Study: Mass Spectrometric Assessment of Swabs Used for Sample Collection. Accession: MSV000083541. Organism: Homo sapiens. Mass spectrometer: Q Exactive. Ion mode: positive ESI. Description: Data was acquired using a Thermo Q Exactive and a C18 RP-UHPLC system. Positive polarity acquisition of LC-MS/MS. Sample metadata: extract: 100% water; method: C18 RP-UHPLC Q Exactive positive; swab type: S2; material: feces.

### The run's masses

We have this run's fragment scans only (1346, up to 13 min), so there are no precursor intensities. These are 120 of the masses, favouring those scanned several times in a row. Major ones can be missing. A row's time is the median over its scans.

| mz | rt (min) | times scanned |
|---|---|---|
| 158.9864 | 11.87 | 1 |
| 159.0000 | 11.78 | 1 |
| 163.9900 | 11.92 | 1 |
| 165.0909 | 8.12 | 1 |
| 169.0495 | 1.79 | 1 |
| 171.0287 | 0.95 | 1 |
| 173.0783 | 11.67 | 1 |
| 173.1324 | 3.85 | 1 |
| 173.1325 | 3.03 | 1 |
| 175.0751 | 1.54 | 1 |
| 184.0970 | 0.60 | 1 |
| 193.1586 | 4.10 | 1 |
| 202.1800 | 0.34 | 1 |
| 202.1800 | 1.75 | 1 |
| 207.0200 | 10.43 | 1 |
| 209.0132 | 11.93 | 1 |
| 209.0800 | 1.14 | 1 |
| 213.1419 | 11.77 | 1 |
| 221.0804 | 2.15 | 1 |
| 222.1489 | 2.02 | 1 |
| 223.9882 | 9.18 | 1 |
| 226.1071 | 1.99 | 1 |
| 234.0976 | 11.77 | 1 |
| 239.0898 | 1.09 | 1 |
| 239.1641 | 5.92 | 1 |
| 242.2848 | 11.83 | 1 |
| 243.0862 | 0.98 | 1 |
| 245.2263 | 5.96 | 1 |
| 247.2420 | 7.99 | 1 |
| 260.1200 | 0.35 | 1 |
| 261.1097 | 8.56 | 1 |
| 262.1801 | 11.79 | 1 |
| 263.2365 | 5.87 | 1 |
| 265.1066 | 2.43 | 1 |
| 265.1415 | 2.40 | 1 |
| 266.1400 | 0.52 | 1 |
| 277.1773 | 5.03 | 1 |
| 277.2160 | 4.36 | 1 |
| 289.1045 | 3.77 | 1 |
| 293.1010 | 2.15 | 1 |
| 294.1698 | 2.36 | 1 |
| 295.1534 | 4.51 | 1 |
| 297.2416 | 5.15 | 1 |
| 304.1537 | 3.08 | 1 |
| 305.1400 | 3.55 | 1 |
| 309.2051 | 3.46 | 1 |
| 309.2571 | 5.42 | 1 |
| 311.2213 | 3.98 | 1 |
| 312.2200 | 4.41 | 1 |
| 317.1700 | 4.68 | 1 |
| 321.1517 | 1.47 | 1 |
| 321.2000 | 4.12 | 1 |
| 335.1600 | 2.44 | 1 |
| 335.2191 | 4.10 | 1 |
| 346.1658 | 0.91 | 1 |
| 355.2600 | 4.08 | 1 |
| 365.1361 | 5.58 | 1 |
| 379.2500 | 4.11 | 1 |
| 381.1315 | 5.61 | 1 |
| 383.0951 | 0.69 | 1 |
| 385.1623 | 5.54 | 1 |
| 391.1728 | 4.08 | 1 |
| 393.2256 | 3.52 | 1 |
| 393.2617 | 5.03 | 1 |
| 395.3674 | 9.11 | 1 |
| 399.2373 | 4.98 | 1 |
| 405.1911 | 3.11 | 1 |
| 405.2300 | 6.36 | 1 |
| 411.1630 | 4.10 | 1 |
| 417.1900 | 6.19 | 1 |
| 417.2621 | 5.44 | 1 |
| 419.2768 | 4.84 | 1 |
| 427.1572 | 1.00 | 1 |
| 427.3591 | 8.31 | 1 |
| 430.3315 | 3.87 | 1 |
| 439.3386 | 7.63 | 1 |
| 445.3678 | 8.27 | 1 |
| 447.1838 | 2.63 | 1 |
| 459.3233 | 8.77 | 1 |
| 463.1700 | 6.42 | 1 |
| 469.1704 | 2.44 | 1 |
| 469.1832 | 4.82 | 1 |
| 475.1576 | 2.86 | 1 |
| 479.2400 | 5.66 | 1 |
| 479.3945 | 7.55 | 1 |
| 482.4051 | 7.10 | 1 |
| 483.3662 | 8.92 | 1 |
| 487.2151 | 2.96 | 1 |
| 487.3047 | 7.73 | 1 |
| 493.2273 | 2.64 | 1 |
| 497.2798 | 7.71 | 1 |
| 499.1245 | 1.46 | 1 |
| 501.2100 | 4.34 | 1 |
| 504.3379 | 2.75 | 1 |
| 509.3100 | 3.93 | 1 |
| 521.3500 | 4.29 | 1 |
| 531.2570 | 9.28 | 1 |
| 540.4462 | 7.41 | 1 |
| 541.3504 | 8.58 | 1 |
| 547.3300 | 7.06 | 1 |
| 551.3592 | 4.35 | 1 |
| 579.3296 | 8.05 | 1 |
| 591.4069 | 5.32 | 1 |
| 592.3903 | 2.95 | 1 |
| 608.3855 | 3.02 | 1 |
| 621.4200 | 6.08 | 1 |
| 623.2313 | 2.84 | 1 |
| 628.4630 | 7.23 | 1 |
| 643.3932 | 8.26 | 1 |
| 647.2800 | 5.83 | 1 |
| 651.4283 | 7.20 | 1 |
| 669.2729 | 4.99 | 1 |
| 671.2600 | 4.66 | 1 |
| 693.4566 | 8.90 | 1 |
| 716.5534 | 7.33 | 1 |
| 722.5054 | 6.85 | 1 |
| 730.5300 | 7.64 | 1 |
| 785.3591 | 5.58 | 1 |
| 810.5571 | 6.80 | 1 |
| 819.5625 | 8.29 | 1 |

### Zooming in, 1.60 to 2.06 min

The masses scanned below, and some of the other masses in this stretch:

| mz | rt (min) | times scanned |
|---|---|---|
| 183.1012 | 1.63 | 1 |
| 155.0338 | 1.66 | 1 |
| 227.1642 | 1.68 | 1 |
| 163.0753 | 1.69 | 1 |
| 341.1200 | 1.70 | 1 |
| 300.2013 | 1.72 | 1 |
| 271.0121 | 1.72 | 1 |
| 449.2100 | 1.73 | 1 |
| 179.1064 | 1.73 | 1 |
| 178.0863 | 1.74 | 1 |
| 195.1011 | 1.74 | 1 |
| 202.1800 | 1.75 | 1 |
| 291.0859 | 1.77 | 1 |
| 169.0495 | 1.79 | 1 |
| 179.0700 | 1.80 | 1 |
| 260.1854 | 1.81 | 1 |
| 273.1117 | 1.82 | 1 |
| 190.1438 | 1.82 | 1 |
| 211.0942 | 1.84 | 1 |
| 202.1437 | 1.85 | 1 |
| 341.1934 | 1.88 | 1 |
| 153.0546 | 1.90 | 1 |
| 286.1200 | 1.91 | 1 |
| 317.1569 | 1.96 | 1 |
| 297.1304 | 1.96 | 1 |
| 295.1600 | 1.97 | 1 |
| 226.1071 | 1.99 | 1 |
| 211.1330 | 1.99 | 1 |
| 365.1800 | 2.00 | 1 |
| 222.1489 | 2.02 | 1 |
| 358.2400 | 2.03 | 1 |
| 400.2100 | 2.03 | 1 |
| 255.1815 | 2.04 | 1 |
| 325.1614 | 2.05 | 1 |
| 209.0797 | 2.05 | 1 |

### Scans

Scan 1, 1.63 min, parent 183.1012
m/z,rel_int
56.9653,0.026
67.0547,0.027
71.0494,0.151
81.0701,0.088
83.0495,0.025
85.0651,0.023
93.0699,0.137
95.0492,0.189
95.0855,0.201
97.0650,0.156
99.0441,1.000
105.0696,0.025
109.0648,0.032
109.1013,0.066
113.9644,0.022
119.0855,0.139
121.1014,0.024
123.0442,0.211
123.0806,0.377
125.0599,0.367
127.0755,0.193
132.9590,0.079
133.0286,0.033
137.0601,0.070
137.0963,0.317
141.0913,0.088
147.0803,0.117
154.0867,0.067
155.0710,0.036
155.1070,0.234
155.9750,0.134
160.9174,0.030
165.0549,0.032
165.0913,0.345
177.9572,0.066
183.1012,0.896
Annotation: The ion is C10H15O3+. Confidence 1.00.

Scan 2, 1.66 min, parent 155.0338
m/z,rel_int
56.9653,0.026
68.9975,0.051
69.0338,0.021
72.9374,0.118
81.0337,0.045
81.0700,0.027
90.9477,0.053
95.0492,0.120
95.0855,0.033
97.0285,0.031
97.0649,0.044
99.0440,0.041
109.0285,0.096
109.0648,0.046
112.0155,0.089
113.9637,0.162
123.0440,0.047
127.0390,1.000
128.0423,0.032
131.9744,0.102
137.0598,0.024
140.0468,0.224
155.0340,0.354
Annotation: Ion C7H7O4+, likely [M+H]+ of C7H6O4; structure open. Confidence 0.95.

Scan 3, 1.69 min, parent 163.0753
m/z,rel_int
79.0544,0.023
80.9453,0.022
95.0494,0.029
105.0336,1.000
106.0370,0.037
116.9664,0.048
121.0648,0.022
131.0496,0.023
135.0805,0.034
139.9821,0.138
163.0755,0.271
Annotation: The ion is C10H11O2+. Confidence 1.00.
Ranked candidates for C10H10O2 [M+H]+: Allyl benzoate, C=CCOC(=O)c1ccccc1 30%; Benzoylacetone, CC(=O)CC(=O)c1ccccc1 17%; something else 53%

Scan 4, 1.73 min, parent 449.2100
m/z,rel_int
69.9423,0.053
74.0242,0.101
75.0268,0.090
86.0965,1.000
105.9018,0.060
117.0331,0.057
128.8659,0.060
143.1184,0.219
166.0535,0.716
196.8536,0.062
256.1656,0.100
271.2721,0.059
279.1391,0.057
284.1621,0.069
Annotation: Fragments with one fitting formula: 143.1184 C7H15N2O+, 86.0965 C5H12N+, 74.0242 C2H4NO2+. Often a marker: 86.0965 (leucine or isoleucine immonium); isomers are possible. Formula candidates: C23H33N2O5S+ 0.28.

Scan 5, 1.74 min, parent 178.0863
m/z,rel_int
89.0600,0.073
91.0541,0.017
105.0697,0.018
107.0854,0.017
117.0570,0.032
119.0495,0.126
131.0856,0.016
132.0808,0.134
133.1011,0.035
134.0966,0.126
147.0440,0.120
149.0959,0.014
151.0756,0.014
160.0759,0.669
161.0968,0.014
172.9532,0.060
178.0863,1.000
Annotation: Ion C10H12NO2+, likely [M+H]+ of C10H11NO2; structure open. Confidence 0.87.
Ranked candidates for C10H11NO2 [M+H]+: CN1CC23CC1C=CC2=CC(=O)O3 6%; 3-(methylaminomethyl)-3H-2-benzofuran-1-one, CNCC1OC(=O)c2ccccc21 6%; something else 88%

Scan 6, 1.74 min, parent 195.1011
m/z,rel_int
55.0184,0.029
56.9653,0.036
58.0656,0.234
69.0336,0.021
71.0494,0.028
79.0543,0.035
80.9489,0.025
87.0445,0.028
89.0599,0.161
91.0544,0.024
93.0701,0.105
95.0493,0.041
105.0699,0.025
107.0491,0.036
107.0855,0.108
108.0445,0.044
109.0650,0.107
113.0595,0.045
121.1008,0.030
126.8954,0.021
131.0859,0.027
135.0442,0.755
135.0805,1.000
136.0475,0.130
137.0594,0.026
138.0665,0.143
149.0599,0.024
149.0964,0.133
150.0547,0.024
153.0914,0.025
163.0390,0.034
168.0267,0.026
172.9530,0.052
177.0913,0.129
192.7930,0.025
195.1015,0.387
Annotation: Ion C11H15O3+, likely [M+H]+ of C11H14O3; structure open. Confidence 0.92.

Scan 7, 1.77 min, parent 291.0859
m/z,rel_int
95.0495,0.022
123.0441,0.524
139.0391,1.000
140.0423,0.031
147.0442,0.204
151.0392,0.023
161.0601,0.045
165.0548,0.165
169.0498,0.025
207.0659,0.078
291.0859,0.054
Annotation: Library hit: epicatechin; C15H14O6; [M+H]+; Oc1cc(O)c2c(c1)OC(c1ccc(O)c(O)c1)C(O)C2. Ambiguous: 3`,4,4`,5,7-Pentahydroxyflavan (Oc1cc(O)c2c(c1)OC(c1ccc(O)c(O)c1)CC2O) fits too.

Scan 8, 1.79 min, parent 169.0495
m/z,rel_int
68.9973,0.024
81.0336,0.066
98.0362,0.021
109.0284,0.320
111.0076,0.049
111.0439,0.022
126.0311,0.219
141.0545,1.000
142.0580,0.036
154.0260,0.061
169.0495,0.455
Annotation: The ion is C8H9O4+. Confidence 1.00.

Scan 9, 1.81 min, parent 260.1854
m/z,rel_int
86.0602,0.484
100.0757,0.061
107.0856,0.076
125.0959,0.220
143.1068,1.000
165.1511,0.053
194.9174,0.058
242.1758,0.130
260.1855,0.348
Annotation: The ion is C13H26NO4+. Confidence 0.99.

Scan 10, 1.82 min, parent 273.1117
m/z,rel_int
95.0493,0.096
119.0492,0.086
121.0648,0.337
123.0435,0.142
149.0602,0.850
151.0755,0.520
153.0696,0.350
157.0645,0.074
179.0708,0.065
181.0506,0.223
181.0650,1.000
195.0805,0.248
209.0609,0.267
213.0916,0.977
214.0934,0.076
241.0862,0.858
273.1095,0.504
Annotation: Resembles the [M+H]+ spectrum of Rhapontigenin (COc1ccc(C=Cc2cc(O)cc(O)c2)cc1O, m/z 259.0965); the precursor differs by +CH2. Ion C16H17O4+, neutral C16H16O4. The link is tentative.

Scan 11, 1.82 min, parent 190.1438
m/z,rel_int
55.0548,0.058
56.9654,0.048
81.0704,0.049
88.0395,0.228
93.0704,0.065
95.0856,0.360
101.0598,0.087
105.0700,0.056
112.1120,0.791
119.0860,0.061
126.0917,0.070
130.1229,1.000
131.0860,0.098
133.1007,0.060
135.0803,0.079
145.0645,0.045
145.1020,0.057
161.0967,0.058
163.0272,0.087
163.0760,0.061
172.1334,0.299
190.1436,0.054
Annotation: Ion C9H20NO3+, likely [M+H]+ of C9H19NO3; structure open. Confidence 0.95.
Ranked candidates for C9H19NO3 [M+H]+: CCCCCC(O)C(N)CC(=O)O (in silico) 19%; CCCCC(O)CC(N)CC(=O)O (in silico) 3%; something else 78%

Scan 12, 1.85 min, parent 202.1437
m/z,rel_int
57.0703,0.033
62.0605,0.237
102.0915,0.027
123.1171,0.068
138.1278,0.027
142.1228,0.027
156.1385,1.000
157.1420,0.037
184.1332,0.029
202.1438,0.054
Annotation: Ion C10H20NO3+, likely [M+H]+ of C10H19NO3; structure open. Confidence 0.94.

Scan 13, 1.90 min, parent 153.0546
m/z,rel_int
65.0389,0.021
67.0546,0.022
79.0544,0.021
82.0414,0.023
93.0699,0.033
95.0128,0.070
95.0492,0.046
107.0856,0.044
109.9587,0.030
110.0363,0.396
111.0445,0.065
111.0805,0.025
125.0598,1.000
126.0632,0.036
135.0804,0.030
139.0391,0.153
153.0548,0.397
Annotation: The ion is C8H9O3+. May be an in-source fragment. Confidence 1.00.

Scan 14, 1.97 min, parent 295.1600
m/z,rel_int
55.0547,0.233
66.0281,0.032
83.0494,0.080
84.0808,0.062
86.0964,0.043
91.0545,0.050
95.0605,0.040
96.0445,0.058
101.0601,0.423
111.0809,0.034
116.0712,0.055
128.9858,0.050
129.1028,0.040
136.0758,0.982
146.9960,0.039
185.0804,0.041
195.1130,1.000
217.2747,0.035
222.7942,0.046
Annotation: Fragments with one fitting formula: 136.0758 C8H10NO+, 96.0445 C5H6NO+, 84.0808 C5H10N+, 83.0494 C5H7O+, 55.0547 C4H7+. Often a marker: 136.0758 (tyrosine immonium); isomers are possible.

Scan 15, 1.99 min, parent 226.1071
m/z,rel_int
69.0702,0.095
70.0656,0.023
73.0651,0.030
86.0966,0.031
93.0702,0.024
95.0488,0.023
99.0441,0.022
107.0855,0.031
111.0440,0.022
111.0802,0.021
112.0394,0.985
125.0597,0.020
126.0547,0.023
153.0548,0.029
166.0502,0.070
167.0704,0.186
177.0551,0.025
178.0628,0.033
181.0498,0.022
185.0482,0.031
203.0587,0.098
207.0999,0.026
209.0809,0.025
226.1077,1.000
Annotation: Ion C11H16NO4+, likely [M+H]+ of C11H15NO4; structure open. Confidence 0.78.

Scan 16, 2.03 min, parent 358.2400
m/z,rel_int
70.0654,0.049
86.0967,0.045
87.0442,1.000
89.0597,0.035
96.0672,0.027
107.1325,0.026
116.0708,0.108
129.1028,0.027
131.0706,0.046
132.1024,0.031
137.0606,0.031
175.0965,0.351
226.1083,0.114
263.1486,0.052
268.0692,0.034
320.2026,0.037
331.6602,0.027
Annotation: Fragments with one fitting formula: 116.0708 C5H10NO2+, 87.0442 C4H7O2+.

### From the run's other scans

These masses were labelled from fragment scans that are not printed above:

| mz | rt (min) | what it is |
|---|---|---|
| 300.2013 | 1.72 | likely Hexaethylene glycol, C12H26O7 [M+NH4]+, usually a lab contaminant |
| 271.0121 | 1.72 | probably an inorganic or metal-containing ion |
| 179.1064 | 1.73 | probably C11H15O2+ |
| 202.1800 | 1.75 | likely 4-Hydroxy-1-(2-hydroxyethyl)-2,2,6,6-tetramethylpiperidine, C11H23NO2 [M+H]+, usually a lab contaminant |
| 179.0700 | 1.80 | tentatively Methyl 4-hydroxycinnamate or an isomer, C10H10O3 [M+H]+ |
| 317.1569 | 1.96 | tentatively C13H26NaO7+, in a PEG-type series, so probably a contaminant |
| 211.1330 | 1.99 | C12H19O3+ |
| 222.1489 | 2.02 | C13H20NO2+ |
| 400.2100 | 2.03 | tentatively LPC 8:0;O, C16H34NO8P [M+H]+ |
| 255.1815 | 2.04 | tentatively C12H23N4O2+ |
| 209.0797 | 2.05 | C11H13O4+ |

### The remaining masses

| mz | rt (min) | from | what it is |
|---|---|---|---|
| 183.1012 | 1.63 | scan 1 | C10H15O3+ |
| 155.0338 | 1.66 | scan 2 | probably C7H6O4 [M+H]+ |
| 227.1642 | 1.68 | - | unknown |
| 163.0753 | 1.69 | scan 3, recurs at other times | C10H11O2+ (perhaps background, or a peak's tail) |
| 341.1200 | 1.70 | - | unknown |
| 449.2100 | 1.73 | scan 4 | unknown |
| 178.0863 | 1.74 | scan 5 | probably C10H11NO2 [M+H]+ |
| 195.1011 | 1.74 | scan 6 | probably C11H14O3 [M+H]+ |
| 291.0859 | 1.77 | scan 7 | putatively epicatechin or an isomer, C15H14O6 [M+H]+ |
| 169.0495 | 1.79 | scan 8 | C8H9O4+ |
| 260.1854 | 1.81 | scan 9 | C13H26NO4+ |
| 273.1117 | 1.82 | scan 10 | probably C16H16O4 [M+H]+ |
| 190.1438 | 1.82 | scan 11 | probably C9H19NO3 [M+H]+ |
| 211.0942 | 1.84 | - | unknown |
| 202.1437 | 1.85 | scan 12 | probably C10H19NO3 [M+H]+ |
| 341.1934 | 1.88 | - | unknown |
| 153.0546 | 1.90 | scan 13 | C8H9O3+ |
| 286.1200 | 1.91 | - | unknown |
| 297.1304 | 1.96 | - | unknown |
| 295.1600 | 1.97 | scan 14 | unknown |
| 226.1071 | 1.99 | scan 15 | probably C11H15NO4 [M+H]+ |
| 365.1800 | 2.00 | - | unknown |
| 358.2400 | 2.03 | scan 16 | unknown |
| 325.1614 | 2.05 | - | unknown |